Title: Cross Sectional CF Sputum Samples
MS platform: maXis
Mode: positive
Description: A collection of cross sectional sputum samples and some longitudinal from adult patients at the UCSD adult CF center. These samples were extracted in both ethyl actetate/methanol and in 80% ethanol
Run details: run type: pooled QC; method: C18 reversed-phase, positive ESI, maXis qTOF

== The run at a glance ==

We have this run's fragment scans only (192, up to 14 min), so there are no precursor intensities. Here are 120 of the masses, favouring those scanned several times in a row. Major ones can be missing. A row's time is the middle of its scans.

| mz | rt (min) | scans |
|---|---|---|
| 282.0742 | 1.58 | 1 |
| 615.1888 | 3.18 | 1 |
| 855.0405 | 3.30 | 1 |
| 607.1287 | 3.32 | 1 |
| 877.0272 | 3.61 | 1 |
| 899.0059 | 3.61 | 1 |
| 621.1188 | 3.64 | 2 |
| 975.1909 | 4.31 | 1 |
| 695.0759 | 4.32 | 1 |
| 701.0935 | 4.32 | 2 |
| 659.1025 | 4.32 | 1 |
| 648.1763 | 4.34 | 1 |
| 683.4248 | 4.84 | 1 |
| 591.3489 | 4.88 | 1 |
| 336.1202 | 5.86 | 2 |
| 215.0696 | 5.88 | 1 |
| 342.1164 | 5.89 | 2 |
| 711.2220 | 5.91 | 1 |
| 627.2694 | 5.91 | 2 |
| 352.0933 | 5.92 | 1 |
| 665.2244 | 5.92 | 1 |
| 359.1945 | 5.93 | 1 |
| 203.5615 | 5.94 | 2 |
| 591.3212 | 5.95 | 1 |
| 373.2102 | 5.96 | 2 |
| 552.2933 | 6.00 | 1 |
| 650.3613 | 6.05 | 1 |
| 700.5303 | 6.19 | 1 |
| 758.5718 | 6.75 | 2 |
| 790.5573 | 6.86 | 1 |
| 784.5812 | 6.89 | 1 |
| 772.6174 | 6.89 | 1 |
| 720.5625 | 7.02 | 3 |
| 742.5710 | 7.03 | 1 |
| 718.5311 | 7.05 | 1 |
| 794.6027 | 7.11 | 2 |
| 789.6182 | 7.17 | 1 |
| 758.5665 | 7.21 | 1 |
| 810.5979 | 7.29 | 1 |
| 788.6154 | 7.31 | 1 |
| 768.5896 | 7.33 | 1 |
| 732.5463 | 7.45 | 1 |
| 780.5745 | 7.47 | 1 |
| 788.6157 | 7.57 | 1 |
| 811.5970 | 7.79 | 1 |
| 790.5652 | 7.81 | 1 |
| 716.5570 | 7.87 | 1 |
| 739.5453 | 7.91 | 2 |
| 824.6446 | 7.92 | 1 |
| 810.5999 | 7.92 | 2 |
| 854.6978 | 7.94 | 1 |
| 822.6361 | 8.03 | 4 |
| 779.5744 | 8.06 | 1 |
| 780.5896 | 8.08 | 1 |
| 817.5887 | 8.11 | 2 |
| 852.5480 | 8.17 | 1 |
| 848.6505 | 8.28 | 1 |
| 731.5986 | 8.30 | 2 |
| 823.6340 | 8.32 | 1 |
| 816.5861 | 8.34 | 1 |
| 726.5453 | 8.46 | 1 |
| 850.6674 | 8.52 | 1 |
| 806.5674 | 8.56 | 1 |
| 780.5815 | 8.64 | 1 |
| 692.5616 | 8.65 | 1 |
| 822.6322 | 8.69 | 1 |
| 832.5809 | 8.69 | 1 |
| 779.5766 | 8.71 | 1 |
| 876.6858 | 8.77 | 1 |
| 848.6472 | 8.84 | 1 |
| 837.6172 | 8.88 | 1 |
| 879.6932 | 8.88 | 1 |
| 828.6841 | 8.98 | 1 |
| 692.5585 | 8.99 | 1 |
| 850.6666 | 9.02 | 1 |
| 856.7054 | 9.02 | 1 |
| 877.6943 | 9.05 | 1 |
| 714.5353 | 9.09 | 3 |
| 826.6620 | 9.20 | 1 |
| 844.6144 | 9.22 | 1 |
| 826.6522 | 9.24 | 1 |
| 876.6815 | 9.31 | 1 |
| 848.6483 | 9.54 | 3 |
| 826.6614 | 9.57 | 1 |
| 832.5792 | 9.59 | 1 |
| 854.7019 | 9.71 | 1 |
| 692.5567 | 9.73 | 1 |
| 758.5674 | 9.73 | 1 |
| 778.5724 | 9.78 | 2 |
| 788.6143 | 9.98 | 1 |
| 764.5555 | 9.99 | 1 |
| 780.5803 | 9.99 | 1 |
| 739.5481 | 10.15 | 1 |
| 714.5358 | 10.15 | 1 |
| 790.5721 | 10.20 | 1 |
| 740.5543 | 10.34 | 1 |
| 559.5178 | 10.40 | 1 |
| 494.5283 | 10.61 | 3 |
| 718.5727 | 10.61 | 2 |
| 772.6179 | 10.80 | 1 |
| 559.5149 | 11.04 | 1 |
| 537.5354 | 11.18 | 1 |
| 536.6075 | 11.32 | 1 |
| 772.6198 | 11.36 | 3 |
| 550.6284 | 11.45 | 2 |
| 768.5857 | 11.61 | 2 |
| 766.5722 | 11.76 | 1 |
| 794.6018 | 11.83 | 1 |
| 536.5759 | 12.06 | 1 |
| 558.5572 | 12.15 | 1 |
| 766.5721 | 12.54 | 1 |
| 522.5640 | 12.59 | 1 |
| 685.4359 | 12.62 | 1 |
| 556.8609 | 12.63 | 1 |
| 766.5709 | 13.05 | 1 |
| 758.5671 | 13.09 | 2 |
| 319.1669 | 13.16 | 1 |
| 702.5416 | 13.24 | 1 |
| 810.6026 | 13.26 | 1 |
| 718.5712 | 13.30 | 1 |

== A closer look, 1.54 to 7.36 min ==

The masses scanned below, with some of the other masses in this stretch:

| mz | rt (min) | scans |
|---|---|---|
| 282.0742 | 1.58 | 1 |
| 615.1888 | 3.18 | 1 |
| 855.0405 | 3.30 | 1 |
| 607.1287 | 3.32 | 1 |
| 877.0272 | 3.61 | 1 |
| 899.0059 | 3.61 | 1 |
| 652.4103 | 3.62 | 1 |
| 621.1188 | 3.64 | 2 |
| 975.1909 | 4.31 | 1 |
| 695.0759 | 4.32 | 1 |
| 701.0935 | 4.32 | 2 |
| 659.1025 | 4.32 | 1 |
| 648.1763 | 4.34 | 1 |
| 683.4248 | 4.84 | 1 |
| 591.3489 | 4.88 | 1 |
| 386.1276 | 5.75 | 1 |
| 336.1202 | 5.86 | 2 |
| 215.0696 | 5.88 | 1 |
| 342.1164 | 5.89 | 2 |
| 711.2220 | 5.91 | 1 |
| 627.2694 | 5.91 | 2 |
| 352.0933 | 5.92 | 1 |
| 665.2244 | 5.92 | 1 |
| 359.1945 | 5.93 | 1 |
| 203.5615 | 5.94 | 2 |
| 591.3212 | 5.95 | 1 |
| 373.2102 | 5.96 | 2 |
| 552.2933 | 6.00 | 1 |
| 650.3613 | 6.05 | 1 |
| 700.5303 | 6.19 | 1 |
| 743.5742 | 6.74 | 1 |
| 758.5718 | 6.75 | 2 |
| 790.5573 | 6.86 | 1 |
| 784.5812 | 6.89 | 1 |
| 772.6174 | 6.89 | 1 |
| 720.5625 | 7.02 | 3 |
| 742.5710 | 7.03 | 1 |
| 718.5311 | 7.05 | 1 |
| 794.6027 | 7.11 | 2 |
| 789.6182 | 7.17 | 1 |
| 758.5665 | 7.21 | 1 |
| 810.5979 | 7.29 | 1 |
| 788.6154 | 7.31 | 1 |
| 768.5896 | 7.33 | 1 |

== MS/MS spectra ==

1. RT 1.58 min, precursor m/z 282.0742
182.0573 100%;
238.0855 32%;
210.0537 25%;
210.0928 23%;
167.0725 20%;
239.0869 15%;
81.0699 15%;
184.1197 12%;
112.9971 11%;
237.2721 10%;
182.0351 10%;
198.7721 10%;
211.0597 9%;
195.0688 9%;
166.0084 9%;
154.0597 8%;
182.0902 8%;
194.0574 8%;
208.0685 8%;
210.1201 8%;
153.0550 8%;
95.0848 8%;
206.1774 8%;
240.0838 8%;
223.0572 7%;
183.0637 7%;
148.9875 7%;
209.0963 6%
Neutral losses: CO2 to 238.0855. Small ions: 153.0550 C8H9O3+, 95.0848 C7H11+, 81.0699 C6H9+. Ranked ion formulas (unconfirmed): C16H12NO4+, score 0.22. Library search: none.

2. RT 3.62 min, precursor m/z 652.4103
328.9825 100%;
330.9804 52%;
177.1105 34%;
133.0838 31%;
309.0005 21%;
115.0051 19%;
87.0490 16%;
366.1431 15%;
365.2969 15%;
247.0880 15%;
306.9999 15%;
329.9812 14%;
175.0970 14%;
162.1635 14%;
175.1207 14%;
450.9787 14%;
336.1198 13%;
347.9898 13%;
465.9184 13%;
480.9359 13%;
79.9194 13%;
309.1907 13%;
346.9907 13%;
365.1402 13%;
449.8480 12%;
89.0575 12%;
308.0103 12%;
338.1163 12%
Ion formula probably C28H62NO15+. This scan alone may not settle the call.

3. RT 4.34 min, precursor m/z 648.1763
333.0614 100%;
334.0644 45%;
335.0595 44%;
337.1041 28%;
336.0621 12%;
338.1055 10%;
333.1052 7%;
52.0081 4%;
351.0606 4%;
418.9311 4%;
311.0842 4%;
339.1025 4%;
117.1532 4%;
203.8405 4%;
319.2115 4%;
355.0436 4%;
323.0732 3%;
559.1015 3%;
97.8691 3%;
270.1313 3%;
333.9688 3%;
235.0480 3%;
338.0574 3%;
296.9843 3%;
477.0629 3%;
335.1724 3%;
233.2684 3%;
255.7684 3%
No confident formula. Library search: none.

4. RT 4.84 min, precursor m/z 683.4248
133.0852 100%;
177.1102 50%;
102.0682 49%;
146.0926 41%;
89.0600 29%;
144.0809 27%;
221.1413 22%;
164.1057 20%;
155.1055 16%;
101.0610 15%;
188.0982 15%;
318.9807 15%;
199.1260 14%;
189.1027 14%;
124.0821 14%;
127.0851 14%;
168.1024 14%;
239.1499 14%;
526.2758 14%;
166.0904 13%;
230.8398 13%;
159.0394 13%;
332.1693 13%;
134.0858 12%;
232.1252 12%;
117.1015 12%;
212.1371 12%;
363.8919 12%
Small ions: 144.0809 C10H10N+, 117.1015 C5H13N2O+, 89.0600 C4H9O2+. Often a marker: 89.0600 (polyethylene glycol unit); isomers are possible. No confident formula. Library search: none.

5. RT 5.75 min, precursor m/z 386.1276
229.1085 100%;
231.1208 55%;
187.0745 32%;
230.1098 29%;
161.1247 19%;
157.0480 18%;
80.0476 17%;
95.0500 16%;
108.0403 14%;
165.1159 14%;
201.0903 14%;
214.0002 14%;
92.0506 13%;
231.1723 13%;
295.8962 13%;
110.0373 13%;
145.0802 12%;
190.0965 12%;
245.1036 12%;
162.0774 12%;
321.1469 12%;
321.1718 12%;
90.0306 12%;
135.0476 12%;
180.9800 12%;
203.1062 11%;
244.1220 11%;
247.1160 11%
Small ions: 95.0500 C6H7O+, 92.0506 C6H6N+. No confident formula. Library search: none.

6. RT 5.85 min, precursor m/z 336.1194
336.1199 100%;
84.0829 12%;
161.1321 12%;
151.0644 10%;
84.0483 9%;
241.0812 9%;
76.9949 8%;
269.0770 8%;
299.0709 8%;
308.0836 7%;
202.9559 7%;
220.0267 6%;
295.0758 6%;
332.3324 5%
Ion formula probably C18H19NNaO4+. Another ion of the same compound would help confirm this.

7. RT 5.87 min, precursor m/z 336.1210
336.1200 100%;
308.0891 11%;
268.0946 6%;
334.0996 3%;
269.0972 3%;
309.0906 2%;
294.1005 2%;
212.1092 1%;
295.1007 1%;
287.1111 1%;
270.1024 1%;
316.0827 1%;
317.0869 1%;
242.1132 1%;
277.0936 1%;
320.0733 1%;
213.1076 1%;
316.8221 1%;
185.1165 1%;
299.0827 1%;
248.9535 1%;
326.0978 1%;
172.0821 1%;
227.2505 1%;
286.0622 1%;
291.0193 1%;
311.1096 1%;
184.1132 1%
Tentatively Coumarin 314, CCOC(=O)c1cc2cc3c4c(c2oc1=O)CCCN4CCC3 (C18H19NO4, [M+Na]+). Another ion of the same compound would help confirm this. Confidence 0.56.
Peak assignments:
m/z 184.1132 C13H14N+
m/z 268.0946 C14H15NNaO3+
m/z 308.0891 C16H15NNaO4+
m/z 336.1200 C18H19NNaO4+ (precursor)

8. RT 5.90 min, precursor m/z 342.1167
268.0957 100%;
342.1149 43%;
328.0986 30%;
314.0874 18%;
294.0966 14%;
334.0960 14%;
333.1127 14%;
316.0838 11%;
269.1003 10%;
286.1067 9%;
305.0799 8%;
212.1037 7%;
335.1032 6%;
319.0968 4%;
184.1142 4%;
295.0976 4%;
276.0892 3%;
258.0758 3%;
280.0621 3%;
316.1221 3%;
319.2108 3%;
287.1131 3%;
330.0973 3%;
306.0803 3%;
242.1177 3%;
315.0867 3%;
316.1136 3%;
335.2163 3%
Neutral losses: C2H4 to 314.0874. Ranked ion formulas (unconfirmed): C15H20NO8+, score 0.16. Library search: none.

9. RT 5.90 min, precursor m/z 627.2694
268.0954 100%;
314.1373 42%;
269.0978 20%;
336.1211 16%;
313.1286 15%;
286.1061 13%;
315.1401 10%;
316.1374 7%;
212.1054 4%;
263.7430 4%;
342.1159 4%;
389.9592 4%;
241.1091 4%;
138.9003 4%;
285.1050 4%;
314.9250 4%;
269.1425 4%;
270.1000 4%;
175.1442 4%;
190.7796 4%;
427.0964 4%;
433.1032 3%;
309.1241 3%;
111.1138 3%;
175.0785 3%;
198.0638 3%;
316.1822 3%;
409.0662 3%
Elutes with scan 7, and the two masses fit one molecule, C18H19NO4, as [M+Na]+ there and [2M+H]+ here. The ion is then C36H39N2O8+.
Peak assignments:
m/z 268.0954 C16H14NO3+
m/z 286.1061 C16H16NO4+
m/z 313.1286 C15H21O7+
m/z 314.1373 C18H20NO4+
m/z 316.1374 C14H22NO7+
m/z 336.1211 C20H18NO4+

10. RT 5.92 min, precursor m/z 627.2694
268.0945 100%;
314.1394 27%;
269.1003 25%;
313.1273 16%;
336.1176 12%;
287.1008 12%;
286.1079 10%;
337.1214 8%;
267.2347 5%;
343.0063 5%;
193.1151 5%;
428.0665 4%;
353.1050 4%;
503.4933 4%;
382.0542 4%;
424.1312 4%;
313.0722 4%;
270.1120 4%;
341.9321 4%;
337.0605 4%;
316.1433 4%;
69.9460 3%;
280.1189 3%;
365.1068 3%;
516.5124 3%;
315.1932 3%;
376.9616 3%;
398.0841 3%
Comes out with scan 7, and together they fit one molecule, C18H19NO4, as [M+Na]+ there and [2M+H]+ here. The ion is then C36H39N2O8+.
Chance of each structure for C36H38N2O8 [M+H]+:
CCOC(=O)C(C1=NCCCCC1)=C(O)c1ccccc1C(=O)N1CCCCC=C1C(C(=O)OCC)=C1OC(=O)c2ccccc21, p=18%
CCOC(=O)C(C1=CCCCCN1C(=O)c1ccccc1C(=O)C(C(=O)OCC)C1=NCCCCC1)=C1OC(=O)c2ccccc21, p=9%
not listed, p=73%
Peak assignments:
m/z 268.0945 C13H16O6+•
m/z 286.1079 C16H16NO4+
m/z 287.1008 C15H15N2O4+
m/z 313.1273 C15H21O7+
m/z 314.1394 C18H20NO4+
m/z 337.1214 C24H17O2+
m/z 382.0542 C19H12NO8+

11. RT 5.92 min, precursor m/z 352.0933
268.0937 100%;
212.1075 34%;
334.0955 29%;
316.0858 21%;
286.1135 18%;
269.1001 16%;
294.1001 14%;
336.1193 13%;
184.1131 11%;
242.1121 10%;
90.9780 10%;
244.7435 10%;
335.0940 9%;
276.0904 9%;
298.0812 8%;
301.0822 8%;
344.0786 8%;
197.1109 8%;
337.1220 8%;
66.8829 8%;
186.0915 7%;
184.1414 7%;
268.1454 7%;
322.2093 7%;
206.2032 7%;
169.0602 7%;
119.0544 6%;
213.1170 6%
Appears at about the same time as scan 7, and the two masses fit one molecule, C18H19NO4, as [M+Na]+ there and [M+K]+ here. So this ion is probably C18H19KNO4+.

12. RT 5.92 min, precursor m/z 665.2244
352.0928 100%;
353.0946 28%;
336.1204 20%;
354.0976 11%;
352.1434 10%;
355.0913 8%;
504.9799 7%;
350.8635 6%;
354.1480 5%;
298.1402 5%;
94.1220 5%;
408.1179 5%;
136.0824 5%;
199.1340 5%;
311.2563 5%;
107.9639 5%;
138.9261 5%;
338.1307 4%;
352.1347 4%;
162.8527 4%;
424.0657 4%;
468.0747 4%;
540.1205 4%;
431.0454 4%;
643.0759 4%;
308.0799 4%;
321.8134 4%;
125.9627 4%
Elutes with scan 7, and together they fit one molecule, C18H19NO4, as [M+Na]+ there and [2M+K]+ here. That would make the ion C36H38KN2O8+.
Peak assignments:
m/z 199.1340 C11H19O3+
m/z 298.1402 C13H25KNO4+
m/z 336.1204 C15H23KNO5+
m/z 338.1307 C22H21KN+
m/z 352.0928 C18H19KNO4+

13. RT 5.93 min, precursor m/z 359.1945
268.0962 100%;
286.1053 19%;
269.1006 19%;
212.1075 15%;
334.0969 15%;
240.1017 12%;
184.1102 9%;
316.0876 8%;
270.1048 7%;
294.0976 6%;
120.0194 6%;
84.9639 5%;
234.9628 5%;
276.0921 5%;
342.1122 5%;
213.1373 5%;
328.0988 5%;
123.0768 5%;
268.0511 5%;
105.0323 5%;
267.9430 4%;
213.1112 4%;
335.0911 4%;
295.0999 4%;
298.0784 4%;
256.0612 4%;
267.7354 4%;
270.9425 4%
Ion formula probably C20H27N2O4+. Much of the strong signal is not assigned to this ion.

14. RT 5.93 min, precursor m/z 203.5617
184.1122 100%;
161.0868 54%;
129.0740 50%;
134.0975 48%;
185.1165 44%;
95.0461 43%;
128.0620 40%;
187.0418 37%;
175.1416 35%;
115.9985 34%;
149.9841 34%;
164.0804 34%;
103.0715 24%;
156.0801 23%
No confident formula. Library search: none.

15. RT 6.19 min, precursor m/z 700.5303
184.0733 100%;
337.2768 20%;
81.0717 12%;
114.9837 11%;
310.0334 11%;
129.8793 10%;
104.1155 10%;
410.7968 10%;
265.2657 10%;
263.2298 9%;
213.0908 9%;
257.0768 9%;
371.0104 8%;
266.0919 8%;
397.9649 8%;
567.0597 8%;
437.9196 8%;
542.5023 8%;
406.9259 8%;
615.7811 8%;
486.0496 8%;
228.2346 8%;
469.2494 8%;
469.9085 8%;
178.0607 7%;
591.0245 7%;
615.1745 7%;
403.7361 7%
Precursor ion composition C39H75NO7P+; no structure assigned.
Peak assignments:
m/z 213.0908 C14H13O2+
m/z 257.0768 C8H18O7P+
m/z 337.2768 C24H35N+•

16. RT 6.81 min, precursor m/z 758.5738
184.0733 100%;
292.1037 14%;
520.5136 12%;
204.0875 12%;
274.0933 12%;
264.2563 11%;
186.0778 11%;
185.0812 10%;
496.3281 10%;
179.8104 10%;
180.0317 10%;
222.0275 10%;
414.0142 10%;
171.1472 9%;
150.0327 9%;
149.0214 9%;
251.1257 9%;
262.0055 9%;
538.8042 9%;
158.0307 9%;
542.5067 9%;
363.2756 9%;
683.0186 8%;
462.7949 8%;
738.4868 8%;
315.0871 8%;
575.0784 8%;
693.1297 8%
Ion formula probably C42H81NO8P+. This scan alone may not settle the call. Confidence 0.65.
Peak assignments:
m/z 185.0812 C9H13O4+
m/z 204.0875 C8H14NO5+

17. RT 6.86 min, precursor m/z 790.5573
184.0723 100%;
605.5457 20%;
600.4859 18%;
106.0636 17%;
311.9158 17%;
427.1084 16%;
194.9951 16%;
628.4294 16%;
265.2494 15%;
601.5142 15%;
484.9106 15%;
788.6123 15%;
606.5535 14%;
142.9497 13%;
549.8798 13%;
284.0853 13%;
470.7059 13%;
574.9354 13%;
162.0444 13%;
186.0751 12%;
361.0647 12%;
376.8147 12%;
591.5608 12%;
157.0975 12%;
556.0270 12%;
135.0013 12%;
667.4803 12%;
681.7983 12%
Ion formula probably C42H81NO10P+.

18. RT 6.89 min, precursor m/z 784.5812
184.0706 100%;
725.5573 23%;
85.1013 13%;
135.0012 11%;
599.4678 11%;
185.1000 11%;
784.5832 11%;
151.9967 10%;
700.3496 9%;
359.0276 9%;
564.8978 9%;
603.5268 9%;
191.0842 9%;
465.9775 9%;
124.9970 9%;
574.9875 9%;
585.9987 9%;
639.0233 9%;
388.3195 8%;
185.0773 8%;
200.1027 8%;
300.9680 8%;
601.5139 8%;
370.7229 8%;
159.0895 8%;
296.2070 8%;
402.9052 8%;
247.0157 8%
Ion formula probably C44H83NO8P+.

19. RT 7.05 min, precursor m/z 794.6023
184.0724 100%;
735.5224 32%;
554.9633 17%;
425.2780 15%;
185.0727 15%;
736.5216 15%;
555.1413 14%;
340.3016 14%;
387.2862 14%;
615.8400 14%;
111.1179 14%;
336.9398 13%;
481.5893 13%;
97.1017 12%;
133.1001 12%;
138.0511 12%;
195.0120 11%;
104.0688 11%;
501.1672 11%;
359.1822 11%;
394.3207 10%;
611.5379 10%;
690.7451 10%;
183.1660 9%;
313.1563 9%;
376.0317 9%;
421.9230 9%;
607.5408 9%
Ion formula probably C46H85NO7P+. This scan alone may not settle the call.

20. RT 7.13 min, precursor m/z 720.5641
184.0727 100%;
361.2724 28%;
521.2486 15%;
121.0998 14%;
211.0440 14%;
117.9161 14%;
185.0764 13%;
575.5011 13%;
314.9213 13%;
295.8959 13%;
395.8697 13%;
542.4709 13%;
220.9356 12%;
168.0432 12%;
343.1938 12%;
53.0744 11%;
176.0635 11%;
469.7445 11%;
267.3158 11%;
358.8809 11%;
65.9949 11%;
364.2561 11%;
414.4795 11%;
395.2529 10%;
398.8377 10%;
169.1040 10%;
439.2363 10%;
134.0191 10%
No confident formula. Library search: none.

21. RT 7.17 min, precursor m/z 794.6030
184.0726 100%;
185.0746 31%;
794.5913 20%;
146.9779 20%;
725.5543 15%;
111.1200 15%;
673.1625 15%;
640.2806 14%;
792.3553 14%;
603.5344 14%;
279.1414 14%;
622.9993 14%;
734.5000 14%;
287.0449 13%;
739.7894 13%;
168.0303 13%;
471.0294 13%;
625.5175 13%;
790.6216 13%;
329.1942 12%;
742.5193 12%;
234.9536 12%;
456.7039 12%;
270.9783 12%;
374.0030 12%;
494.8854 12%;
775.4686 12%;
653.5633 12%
Ion formula probably C46H85NO7P+. This scan alone may not settle the call. Much of the strong signal is not assigned to this ion.

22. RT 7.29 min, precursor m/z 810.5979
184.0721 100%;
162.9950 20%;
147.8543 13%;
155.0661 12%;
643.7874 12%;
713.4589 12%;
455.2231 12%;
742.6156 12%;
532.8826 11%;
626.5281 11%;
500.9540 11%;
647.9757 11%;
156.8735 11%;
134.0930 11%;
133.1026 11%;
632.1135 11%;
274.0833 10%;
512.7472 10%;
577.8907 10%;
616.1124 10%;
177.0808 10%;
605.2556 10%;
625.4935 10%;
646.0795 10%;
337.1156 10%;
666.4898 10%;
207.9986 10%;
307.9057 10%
PC 38:4, C46H84NO8P, [M+H]+; phosphatidylcholine by its class-specific fragments.
Peak assignments:
m/z 274.0833 C11H17NO5P+
m/z 625.4935 C37H70O5P+

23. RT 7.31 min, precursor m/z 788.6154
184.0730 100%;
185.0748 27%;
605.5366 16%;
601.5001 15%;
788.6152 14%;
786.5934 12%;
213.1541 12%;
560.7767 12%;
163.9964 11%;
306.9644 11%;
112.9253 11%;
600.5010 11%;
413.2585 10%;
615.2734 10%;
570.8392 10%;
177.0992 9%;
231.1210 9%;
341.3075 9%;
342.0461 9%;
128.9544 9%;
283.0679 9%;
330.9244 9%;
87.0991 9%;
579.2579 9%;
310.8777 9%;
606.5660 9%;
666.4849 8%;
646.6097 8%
[M+H]+ of PC 36:1, C44H86NO8P (rule-based lipid annotation).
Peak assignments:
m/z 231.1210 C11H19O5+
m/z 646.6097 C42H80NO3+
m/z 788.6152 C44H87NO8P+ (precursor)

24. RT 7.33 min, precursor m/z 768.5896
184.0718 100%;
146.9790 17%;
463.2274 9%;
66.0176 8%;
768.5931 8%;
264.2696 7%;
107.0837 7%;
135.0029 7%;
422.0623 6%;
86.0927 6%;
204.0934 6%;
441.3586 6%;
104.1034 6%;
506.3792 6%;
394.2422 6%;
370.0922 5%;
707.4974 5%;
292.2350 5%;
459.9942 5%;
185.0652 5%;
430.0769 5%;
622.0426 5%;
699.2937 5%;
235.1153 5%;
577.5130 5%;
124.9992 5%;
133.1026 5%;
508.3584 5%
Composition C44H83NO7P+; not identified further. Confidence 0.99. Class: Glycerophospholipids.
Peak assignments:
m/z 124.9992 C2H6O4P+
m/z 264.2696 C18H34N+
m/z 506.3792 C30H53NO3P+
m/z 508.3584 C29H51NO4P+
m/z 768.5931 C44H83NO7P+ (precursor)

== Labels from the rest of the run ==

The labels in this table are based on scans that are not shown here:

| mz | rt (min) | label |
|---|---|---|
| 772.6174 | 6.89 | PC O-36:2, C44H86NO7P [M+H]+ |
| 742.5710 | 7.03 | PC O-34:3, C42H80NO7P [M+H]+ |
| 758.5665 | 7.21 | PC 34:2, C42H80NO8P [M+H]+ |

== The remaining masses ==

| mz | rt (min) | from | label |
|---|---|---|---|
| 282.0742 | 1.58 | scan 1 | unlabelled |
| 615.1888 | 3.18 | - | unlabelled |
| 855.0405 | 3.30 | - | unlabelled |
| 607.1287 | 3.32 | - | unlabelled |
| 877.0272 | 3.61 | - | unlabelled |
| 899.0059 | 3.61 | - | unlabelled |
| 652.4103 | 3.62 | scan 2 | tentatively C28H62NO15+ |
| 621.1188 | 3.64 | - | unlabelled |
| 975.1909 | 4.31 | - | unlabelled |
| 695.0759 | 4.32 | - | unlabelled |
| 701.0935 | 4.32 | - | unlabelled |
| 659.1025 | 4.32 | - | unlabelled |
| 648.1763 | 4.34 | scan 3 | unlabelled |
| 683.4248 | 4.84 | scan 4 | unlabelled |
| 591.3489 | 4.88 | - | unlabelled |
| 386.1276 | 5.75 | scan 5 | unlabelled |
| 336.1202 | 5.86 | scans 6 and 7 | tentatively Coumarin 314, C18H19NO4 [M+Na]+, usually a lab contaminant |
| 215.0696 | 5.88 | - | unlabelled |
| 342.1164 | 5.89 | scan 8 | unlabelled |
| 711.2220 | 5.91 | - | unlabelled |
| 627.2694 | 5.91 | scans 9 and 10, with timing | probably [2M+H]+ of the molecule that gives 336.1202 (tentatively Coumarin 314), usually a lab contaminant |
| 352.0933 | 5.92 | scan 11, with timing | probably [M+K]+ of the molecule that gives 336.1202 (tentatively Coumarin 314), usually a lab contaminant |
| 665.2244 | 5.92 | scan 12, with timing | probably [2M+K]+ of the molecule that gives 336.1202 (tentatively Coumarin 314), usually a lab contaminant |
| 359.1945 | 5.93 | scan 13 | tentatively C20H27N2O4+ (the spectrum may be mixed) |
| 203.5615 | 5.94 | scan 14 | unlabelled |
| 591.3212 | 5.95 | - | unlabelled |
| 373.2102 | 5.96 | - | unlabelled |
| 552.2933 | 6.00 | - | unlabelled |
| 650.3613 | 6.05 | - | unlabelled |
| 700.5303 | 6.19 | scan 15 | C39H75NO7P+ |
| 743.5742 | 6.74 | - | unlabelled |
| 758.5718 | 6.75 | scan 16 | tentatively C42H81NO8P+ |
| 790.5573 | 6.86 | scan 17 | tentatively C42H81NO10P+ |
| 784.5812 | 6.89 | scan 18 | tentatively C44H83NO8P+ |
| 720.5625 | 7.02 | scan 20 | unlabelled |
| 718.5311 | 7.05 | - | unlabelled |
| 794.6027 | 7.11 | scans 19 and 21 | tentatively C46H85NO7P+ |
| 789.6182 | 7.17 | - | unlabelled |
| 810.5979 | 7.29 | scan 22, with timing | PC 38:4, C46H84NO8P [M+H]+, though it may just be [M+Na]+ of the molecule that gives 788.6154 (PC 36:1) |
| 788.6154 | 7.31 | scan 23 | PC 36:1, C44H86NO8P [M+H]+ |
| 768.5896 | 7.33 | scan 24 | C44H83NO7P+ |

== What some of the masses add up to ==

- At 5.86 min, 4 masses probably come from one molecule, tentatively Coumarin 314 (C18H19NO4), usually a lab contaminant: 336.1202 [M+Na]+, 352.0933 [M+K]+, 627.2694 [2M+H]+ and 665.2244 [2M+K]+.